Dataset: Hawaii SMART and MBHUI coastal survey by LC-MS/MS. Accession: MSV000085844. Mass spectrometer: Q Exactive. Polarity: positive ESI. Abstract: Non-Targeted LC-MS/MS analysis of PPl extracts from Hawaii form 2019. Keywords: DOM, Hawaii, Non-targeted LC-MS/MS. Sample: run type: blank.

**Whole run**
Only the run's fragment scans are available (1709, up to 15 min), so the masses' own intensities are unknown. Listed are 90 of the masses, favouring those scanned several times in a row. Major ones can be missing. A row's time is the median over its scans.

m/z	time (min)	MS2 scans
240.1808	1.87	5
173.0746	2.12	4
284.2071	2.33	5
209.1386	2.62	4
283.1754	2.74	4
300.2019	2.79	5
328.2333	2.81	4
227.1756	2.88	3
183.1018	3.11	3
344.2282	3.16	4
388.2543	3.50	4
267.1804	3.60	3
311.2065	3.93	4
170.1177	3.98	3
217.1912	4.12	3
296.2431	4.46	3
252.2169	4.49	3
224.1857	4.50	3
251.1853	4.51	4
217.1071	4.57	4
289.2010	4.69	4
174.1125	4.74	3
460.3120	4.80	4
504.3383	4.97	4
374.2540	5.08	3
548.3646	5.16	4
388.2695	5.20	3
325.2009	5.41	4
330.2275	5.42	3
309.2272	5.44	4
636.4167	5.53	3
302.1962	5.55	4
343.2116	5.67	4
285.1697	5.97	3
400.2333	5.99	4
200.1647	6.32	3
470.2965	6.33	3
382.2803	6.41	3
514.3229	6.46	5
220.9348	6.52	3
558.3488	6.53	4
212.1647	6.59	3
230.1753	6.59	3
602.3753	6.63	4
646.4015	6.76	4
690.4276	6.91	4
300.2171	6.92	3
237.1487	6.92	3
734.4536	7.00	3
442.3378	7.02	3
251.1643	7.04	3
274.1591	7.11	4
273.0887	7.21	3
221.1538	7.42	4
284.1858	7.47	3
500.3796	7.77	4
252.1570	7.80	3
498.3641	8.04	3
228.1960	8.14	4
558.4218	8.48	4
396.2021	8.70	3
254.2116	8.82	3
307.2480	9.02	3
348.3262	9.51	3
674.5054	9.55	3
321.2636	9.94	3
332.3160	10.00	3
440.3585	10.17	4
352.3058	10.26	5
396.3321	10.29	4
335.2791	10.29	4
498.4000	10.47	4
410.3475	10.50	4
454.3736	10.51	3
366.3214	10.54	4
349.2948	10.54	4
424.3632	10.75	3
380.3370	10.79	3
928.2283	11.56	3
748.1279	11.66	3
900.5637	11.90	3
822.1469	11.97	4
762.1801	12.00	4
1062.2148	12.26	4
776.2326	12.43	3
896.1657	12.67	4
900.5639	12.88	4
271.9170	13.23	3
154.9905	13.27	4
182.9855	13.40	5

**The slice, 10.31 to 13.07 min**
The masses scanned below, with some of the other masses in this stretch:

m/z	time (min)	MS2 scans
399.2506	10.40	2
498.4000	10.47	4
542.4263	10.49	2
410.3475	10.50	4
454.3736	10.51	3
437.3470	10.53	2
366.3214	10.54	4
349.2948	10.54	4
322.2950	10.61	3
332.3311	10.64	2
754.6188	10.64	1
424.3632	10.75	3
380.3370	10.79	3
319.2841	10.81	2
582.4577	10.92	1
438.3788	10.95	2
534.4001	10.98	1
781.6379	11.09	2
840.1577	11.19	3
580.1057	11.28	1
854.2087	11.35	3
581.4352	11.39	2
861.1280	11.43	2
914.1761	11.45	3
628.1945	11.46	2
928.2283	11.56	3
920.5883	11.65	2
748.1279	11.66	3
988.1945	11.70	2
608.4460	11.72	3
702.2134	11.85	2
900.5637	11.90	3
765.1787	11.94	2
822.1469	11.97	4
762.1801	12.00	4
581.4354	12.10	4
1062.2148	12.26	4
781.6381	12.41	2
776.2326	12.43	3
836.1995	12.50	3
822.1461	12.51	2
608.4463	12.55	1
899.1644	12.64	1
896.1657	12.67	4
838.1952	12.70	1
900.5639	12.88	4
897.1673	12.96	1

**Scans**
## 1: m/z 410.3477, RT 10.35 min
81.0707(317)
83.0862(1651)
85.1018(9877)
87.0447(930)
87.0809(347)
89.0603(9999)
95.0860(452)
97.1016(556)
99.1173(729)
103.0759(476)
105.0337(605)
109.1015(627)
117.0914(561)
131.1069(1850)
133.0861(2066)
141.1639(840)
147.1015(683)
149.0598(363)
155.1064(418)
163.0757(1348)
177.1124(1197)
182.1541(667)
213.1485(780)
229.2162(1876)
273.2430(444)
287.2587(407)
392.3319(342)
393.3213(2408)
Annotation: [M+NH4]+ of C21H44O6; a weak lead is 2-[2-[2-[2-(2-undecoxyethoxy)ethoxy]ethoxy]ethoxy]ethanol, CCCCCCCCCCCOCCOCCOCCOCCOCCO or something close to it. (p = 0.50). Likely class: Organooxygen compounds.
Peak formulas, by exact mass:
393.3213 C21H45O6+ (NH3 lost)
213.1485 C12H21O3+
182.1541 C11H20NO+
155.1064 C9H15O2+
147.1015 C7H15O3+
141.1639 C10H21+
131.1069 C7H15O2+
117.0914 C6H13O2+
109.1015 C8H13+
105.0337 C7H5O+
103.0759 C5H11O2+
99.1173 C7H15+
97.1016 C7H13+
95.0860 C7H11+
87.0447 C4H7O2+
85.1018 C6H13+
83.0862 C6H11+

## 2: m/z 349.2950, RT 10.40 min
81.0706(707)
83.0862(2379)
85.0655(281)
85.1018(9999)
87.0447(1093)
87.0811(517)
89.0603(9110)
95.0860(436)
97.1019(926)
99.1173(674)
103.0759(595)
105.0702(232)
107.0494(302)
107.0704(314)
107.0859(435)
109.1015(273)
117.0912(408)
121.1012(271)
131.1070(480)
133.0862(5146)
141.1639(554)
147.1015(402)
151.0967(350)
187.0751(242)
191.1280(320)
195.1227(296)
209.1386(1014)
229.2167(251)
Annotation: Ion C19H41O5+, likely [M+H]+ of C19H40O5; structure open. (p = 0.98). Likely class: Organooxygen compounds.
Possible structures for C19H40O5 [M+H]+ (probability):
0.08 CCCCCCCCCCOCCOCCOCCOCC(C)O (in silico)
0.03 CCCCCCCCCCOCC(C)OCCOCCOCCO (in silico)
0.03 CCCCCCCCCCOCCOCCOCCOCCCO (in silico)
0.86 none of these
Peak formulas, by exact mass:
209.1386 C9H21O5+ (C10H20 lost)
147.1015 C7H15O3+
141.1639 C10H21+
131.1070 C7H15O2+
117.0912 C6H13O2+
107.0859 C8H11+
103.0759 C5H11O2+
99.1173 C7H15+
97.1019 C7H13+
95.0860 C7H11+
87.0811 C5H11O+
87.0447 C4H7O2+
85.1018 C6H13+
83.0862 C6H11+
81.0706 C6H9+

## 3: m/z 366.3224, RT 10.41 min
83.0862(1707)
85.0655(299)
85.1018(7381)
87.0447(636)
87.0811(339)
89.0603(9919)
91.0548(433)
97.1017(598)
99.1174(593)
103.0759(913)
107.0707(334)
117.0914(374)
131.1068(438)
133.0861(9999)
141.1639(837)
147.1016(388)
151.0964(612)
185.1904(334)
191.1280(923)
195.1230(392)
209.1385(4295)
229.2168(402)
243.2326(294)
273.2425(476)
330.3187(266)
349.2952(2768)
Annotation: Appears at about the same time as scan 2, and together they fit one molecule, C19H40O5, as [M+H]+ there and [M+NH4]+ here. Without that clue: Fragments with one fitting formula: 141.1639 C10H21+, 103.0759 C5H11O2+, 99.1174 C7H15+, 97.1017 C7H13+, 89.0603 C4H9O2+, 87.0447 C4H7O2+, 85.1018 C6H13+, 83.0862 C6H11+.

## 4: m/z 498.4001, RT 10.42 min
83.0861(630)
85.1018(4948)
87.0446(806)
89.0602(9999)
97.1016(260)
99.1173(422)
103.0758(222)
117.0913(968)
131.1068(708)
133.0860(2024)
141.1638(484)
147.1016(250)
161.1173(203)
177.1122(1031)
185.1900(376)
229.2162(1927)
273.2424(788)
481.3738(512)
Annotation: [M+NH4]+ of C25H52O8; a weak lead is CCCCCCCCCCCOCCOCCOCCOCCOCCOCCOCCO or something close to it. (p = 0.51). Likely class: Organooxygen compounds.
Peak formulas, by exact mass:
481.3738 C25H53O8+ (NH3 lost)
273.2424 C16H33O3+
229.2162 C14H29O2+
177.1122 C8H17O4+
141.1638 C10H21+
133.0860 C6H13O3+
131.1068 C7H15O2+
117.0913 C6H13O2+
99.1173 C7H15+
89.0602 C4H9O2+
87.0446 C4H7O2+
85.1018 C6H13+
83.0861 C6H11+

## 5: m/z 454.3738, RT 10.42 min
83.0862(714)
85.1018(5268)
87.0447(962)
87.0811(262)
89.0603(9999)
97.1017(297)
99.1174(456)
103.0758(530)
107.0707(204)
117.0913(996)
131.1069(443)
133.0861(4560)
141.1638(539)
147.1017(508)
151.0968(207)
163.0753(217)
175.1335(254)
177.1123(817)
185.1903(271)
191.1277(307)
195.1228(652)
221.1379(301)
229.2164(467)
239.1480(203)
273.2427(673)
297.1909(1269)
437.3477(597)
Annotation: [M+NH4]+ of C23H48O7; a weak lead is CCCCCCCCCCCOCCOCCOCCOCCOCCOCCO or something close to it. (p = 0.51). Likely class: Organooxygen compounds.
Peak formulas, by exact mass:
437.3477 C23H49O7+ (NH3 lost)
297.1909 C13H29O7+ (C10H23N lost)
229.2164 C14H29O2+
195.1228 C8H19O5+
177.1123 C8H17O4+
147.1017 C7H15O3+
141.1638 C10H21+
133.0861 C6H13O3+
131.1069 C7H15O2+
117.0913 C6H13O2+
103.0758 C5H11O2+
99.1174 C7H15+
89.0603 C4H9O2+
87.0447 C4H7O2+
85.1018 C6H13+
83.0862 C6H11+

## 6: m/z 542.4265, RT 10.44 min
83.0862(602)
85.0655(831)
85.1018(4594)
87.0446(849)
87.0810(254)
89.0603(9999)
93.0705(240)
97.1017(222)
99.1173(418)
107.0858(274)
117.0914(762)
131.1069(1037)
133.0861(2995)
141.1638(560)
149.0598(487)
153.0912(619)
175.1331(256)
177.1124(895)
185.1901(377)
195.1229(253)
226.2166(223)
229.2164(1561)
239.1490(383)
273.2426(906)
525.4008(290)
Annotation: [M+NH4]+ of C27H56O9; a weak lead is CCCCCCCCCCCOCCOCCOCCOCCOCCOCCOCCOCCO or something close to it. (p = 0.50). Likely class: Organooxygen compounds.
Peak formulas, by exact mass:
273.2426 C16H33O3+
229.2164 C14H29O2+
177.1124 C8H17O4+
153.0912 C9H13O2+
149.0598 C9H9O2+
141.1638 C10H21+
133.0861 C6H13O3+
131.1069 C7H15O2+
117.0914 C6H13O2+
99.1173 C7H15+
89.0603 C4H9O2+
87.0446 C4H7O2+
85.1018 C6H13+
85.0655 C5H9O+
83.0862 C6H11+

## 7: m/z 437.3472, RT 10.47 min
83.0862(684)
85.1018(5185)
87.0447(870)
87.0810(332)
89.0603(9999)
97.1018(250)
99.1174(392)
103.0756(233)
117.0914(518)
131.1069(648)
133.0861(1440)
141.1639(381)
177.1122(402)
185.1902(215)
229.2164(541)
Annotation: Comes out with scan 5, and together they fit one molecule, C23H48O7, as [M+NH4]+ there and [M+H]+ here. [M+H]+ of C23H48O7; a weak lead is CCCCCCCCCCCOCCOCCOCCOCCOCCOCCO or something close to it. (p = 0.52). Likely class: Organooxygen compounds.
Peak formulas, by exact mass:
229.2164 C14H29O2+
177.1122 C8H17O4+
133.0861 C6H13O3+
131.1069 C7H15O2+
117.0914 C6H13O2+
89.0603 C4H9O2+
87.0447 C4H7O2+
85.1018 C6H13+
83.0862 C6H11+

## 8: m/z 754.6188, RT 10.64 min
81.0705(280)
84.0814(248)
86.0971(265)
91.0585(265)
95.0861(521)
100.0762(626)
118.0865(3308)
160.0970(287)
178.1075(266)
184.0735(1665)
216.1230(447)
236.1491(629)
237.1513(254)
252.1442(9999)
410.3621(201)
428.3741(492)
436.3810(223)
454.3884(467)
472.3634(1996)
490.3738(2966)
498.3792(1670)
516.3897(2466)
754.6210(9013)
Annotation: Ranked ion formulas (unconfirmed): C44H84NO8+, score 0.86. If right, neutral C44H83NO8, [M+H]+. If C44H84NO8+: peaks explained: 516.3897 C28H54NO7+, 498.3792 C28H52NO6+, 490.3738 C26H52NO7+, 472.3634 C26H50NO6+, 454.3884 C27H52NO4+, 428.3741 C25H50NO4+, 252.1442 C10H22NO6+, 236.1491 C10H22NO5+, 216.1230 C10H18NO4+, 118.0865 C5H12NO2+, 100.0762 C5H10NO+, 95.0861 C7H11+.

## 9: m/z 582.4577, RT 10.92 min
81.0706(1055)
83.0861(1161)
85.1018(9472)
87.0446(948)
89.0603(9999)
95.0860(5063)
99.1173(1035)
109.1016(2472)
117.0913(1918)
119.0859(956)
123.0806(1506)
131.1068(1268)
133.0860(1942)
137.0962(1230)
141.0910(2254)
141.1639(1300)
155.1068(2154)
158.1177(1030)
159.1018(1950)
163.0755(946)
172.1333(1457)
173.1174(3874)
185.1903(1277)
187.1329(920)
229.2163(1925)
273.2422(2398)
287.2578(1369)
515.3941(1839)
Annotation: Best ion formula, uncertain: C30H64NO9+. (p = 0.54).
Peak formulas, by exact mass:
515.3941 C29H55O7+
287.2578 C17H35O3+
273.2422 C16H33O3+
229.2163 C14H29O2+
187.1329 C10H19O3+
185.1903 C12H25O+
173.1174 C9H17O3+
172.1333 C9H18NO2+
163.0755 C10H11O2+
159.1018 C8H15O3+
158.1177 C8H16NO2+
155.1068 C9H15O2+
141.1639 C10H21+
141.0910 C8H13O2+
137.0962 C9H13O+
133.0860 C6H13O3+
131.1068 C7H15O2+
123.0806 C8H11O+
119.0859 C9H11+
117.0913 C6H13O2+
109.1016 C8H13+
99.1173 C7H15+
95.0860 C7H11+
89.0603 C4H9O2+
87.0446 C4H7O2+
85.1018 C6H13+
83.0861 C6H11+
81.0706 C6H9+

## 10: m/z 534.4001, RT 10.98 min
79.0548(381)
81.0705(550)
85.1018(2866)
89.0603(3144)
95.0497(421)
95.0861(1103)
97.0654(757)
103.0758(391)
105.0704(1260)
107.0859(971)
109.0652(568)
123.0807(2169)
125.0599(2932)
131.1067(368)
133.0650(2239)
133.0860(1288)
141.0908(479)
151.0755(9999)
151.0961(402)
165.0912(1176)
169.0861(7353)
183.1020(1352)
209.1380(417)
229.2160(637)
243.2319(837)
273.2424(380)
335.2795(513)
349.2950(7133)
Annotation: Best ion formula, uncertain: C28H56NO8+. (p = 0.56).
Peak formulas, by exact mass:
349.2950 C19H41O5+ (C9H15NO3 lost)
335.2795 C18H39O5+ (C10H17NO3 lost)
243.2319 C15H31O2+
229.2160 C14H29O2+
209.1380 C9H21O5+
183.1020 C10H15O3+
169.0861 C9H13O3+
165.0912 C10H13O2+
151.0961 C6H15O4+
151.0755 C9H11O2+
141.0908 C8H13O2+
133.0650 C9H9O+
125.0599 C7H9O2+
123.0807 C8H11O+
109.0652 C7H9O+
107.0859 C8H11+
105.0704 C8H9+
97.0654 C6H9O+
95.0861 C7H11+
95.0497 C6H7O+
85.1018 C6H13+
81.0705 C6H9+

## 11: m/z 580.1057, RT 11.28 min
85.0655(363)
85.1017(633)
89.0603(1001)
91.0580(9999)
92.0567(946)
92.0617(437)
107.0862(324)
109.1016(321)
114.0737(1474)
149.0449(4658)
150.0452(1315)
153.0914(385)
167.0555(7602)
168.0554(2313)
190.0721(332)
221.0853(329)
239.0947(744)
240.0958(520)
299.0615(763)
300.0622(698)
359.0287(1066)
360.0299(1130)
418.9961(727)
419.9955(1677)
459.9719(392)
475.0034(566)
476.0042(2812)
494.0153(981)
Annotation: Fragments with one fitting formula: 168.0554 C10H6N3+, 89.0603 C4H9O2+, 85.1017 C6H13+.

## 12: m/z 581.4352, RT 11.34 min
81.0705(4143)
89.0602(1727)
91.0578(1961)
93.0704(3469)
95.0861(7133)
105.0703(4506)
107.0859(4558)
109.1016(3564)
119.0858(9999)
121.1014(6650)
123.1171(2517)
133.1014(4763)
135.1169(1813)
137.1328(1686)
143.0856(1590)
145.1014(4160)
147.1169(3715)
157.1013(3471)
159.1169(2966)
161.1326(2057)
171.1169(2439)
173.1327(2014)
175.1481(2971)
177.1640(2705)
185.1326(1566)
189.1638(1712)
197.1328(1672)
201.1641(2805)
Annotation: Best ion formula, uncertain: C41H57O2+. (p = 0.72).
Peak formulas, by exact mass:
201.1641 C15H21+
197.1328 C15H17+
189.1638 C14H21+
185.1326 C14H17+
177.1640 C13H21+
175.1481 C13H19+
173.1327 C13H17+
171.1169 C13H15+
161.1326 C12H17+
159.1169 C12H15+
157.1013 C12H13+
147.1169 C11H15+
145.1014 C11H13+
143.0856 C11H11+
137.1328 C10H17+
135.1169 C10H15+
133.1014 C10H13+
123.1171 C9H15+
121.1014 C9H13+
119.0858 C9H11+
109.1016 C8H13+
107.0859 C8H11+
105.0703 C8H9+
95.0861 C7H11+
93.0704 C7H9+
81.0705 C6H9+

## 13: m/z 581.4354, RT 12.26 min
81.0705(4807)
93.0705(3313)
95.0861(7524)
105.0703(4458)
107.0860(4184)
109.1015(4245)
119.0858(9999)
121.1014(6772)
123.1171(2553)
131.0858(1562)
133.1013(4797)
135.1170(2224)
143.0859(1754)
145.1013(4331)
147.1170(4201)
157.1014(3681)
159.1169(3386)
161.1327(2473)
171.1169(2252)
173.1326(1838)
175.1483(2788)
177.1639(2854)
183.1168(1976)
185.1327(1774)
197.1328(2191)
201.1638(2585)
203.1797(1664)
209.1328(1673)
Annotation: Ion C41H57O2+, likely [M+H]+ of C41H56O2; structure open. (p = 0.72).
Peak formulas, by exact mass:
209.1328 C16H17+
203.1797 C15H23+
201.1638 C15H21+
197.1328 C15H17+
185.1327 C14H17+
183.1168 C14H15+
177.1639 C13H21+
175.1483 C13H19+
173.1326 C13H17+
171.1169 C13H15+
161.1327 C12H17+
159.1169 C12H15+
157.1014 C12H13+
147.1170 C11H15+
145.1013 C11H13+
143.0859 C11H11+
135.1170 C10H15+
133.1013 C10H13+
131.0858 C10H11+
123.1171 C9H15+
121.1014 C9H13+
119.0858 C9H11+
109.1015 C8H13+
107.0860 C8H11+
105.0703 C8H9+
95.0861 C7H11+
93.0705 C7H9+
81.0705 C6H9+

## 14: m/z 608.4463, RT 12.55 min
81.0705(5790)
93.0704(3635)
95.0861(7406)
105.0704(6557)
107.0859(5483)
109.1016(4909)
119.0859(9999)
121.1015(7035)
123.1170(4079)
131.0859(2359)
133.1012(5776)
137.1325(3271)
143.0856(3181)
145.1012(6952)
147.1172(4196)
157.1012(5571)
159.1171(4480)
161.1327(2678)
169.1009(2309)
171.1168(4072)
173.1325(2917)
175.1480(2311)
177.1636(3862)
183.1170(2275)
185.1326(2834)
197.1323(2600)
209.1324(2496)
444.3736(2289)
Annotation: Ranked ion formulas (unconfirmed): C42H58NO2+, score 0.62. If C42H58NO2+: peaks explained: 209.1324 C16H17+, 197.1323 C15H17+, 185.1326 C14H17+, 183.1170 C14H15+, 177.1636 C13H21+, 175.1480 C13H19+, 173.1325 C13H17+, 171.1168 C13H15+, 169.1009 C13H13+, 161.1327 C12H17+, 159.1171 C12H15+, 157.1012 C12H13+, 147.1172 C11H15+, 145.1012 C11H13+, 143.0856 C11H11+, 137.1325 C10H17+, 133.1012 C10H13+, 131.0859 C10H11+, 123.1170 C9H15+, 121.1015 C9H13+, 119.0859 C9H11+, 109.1016 C8H13+, 107.0859 C8H11+, 105.0704 C8H9+, 95.0861 C7H11+, 93.0704 C7H9+, 81.0705 C6H9+.

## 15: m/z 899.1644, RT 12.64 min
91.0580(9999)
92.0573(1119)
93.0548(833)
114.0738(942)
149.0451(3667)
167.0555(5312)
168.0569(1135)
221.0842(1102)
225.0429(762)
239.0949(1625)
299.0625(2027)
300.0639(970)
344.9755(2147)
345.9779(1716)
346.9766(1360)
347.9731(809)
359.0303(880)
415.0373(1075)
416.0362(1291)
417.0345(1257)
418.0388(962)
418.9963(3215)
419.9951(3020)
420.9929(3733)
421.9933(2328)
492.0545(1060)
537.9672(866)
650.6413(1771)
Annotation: Fragments with one fitting formula: 93.0548 C3H9O3+.

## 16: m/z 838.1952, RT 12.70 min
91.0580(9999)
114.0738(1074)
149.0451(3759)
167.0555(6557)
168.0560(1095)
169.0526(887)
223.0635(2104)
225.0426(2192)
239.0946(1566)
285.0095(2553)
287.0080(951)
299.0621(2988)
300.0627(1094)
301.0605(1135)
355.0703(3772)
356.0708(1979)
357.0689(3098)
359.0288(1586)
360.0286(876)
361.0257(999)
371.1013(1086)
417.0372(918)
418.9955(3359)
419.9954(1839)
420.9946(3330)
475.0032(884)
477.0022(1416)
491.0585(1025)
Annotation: Reads as siloxane background ion. (p = 0.95)

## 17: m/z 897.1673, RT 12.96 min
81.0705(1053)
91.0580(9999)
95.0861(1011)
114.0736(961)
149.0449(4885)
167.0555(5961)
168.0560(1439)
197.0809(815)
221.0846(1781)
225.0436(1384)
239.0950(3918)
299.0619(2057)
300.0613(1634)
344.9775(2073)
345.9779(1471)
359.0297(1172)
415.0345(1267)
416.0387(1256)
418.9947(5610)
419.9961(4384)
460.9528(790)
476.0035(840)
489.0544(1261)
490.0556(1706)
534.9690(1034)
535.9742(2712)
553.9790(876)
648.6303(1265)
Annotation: Fragments with one fitting formula: 95.0861 C7H11+, 81.0705 C6H9+.

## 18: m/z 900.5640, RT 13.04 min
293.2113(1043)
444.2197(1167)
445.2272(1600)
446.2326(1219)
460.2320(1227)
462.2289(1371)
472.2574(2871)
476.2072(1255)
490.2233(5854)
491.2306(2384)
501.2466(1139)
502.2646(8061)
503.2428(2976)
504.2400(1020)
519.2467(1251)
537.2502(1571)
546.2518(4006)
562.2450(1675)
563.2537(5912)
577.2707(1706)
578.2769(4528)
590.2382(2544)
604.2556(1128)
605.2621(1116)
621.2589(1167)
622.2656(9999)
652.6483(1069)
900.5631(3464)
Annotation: Unassigned.

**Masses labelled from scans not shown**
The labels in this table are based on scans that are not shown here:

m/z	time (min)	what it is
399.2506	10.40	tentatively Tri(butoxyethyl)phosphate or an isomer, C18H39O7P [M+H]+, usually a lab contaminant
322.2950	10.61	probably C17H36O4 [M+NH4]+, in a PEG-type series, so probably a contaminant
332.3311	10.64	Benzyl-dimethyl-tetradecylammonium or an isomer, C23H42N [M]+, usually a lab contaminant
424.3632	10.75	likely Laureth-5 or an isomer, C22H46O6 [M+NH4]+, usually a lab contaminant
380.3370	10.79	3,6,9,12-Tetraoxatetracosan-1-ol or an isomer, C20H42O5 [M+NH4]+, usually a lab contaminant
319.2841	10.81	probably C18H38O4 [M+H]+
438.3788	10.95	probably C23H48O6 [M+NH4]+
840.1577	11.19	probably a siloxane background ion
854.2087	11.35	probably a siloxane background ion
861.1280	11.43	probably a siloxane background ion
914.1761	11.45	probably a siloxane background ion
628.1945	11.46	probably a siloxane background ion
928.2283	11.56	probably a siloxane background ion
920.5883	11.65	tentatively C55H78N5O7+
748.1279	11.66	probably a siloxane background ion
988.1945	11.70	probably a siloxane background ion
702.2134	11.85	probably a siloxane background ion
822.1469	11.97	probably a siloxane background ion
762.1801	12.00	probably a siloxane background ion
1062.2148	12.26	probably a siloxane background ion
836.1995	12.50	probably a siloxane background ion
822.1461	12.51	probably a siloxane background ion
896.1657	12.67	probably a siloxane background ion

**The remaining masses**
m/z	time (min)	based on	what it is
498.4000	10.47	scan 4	tentatively CCCCCCCCCCCOCCOCCOCCOCCOCCOCCOCCO or an isomer, C25H52O8 [M+NH4]+, usually a lab contaminant
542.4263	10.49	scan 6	tentatively CCCCCCCCCCCOCCOCCOCCOCCOCCOCCOCCOCCO or an isomer, C27H56O9 [M+NH4]+, usually a lab contaminant
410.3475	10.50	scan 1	tentatively 2-[2-[2-[2-(2-undecoxyethoxy)ethoxy]ethoxy]ethoxy]ethanol or an isomer, C21H44O6 [M+NH4]+, usually a lab contaminant
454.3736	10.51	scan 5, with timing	probably [M+NH4]+ of the molecule that gives 437.3470 (tentatively CCCCCCCCCCCOCCOCCOCCOCCOCCOCCO or an isomer), usually a lab contaminant
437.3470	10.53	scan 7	tentatively CCCCCCCCCCCOCCOCCOCCOCCOCCOCCO or an isomer, C23H48O7 [M+H]+, usually a lab contaminant
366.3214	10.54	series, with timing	probably [M+NH4]+ of the molecule that gives 349.2948 (C19H40O5)
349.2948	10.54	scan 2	probably C19H40O5 [M+H]+
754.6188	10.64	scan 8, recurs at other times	no label (perhaps background, or a peak's tail)
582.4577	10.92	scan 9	tentatively C30H64NO9+
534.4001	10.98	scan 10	tentatively C28H56NO8+
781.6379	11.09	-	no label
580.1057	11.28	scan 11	no label
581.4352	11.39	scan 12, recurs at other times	tentatively C41H57O2+ (perhaps background, or a peak's tail)
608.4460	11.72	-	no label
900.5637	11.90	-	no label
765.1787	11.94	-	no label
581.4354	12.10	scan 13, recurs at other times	probably C41H56O2 [M+H]+ (perhaps background, or a peak's tail)
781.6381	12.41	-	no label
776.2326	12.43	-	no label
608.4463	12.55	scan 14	no label
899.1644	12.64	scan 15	no label
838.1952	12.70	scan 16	probably a siloxane background ion
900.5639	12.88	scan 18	no label
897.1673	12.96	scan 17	no label

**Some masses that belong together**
- At 10.53 min, 2 masses probably come from one molecule, tentatively CCCCCCCCCCCOCCOCCOCCOCCOCCOCCO or an isomer (C23H48O7), usually a lab contaminant: 437.3470 [M+H]+ and 454.3736 [M+NH4]+.
- At 10.54 min, 2 masses probably come from one molecule, C19H40O5: 349.2948 [M+H]+ and 366.3214 [M+NH4]+.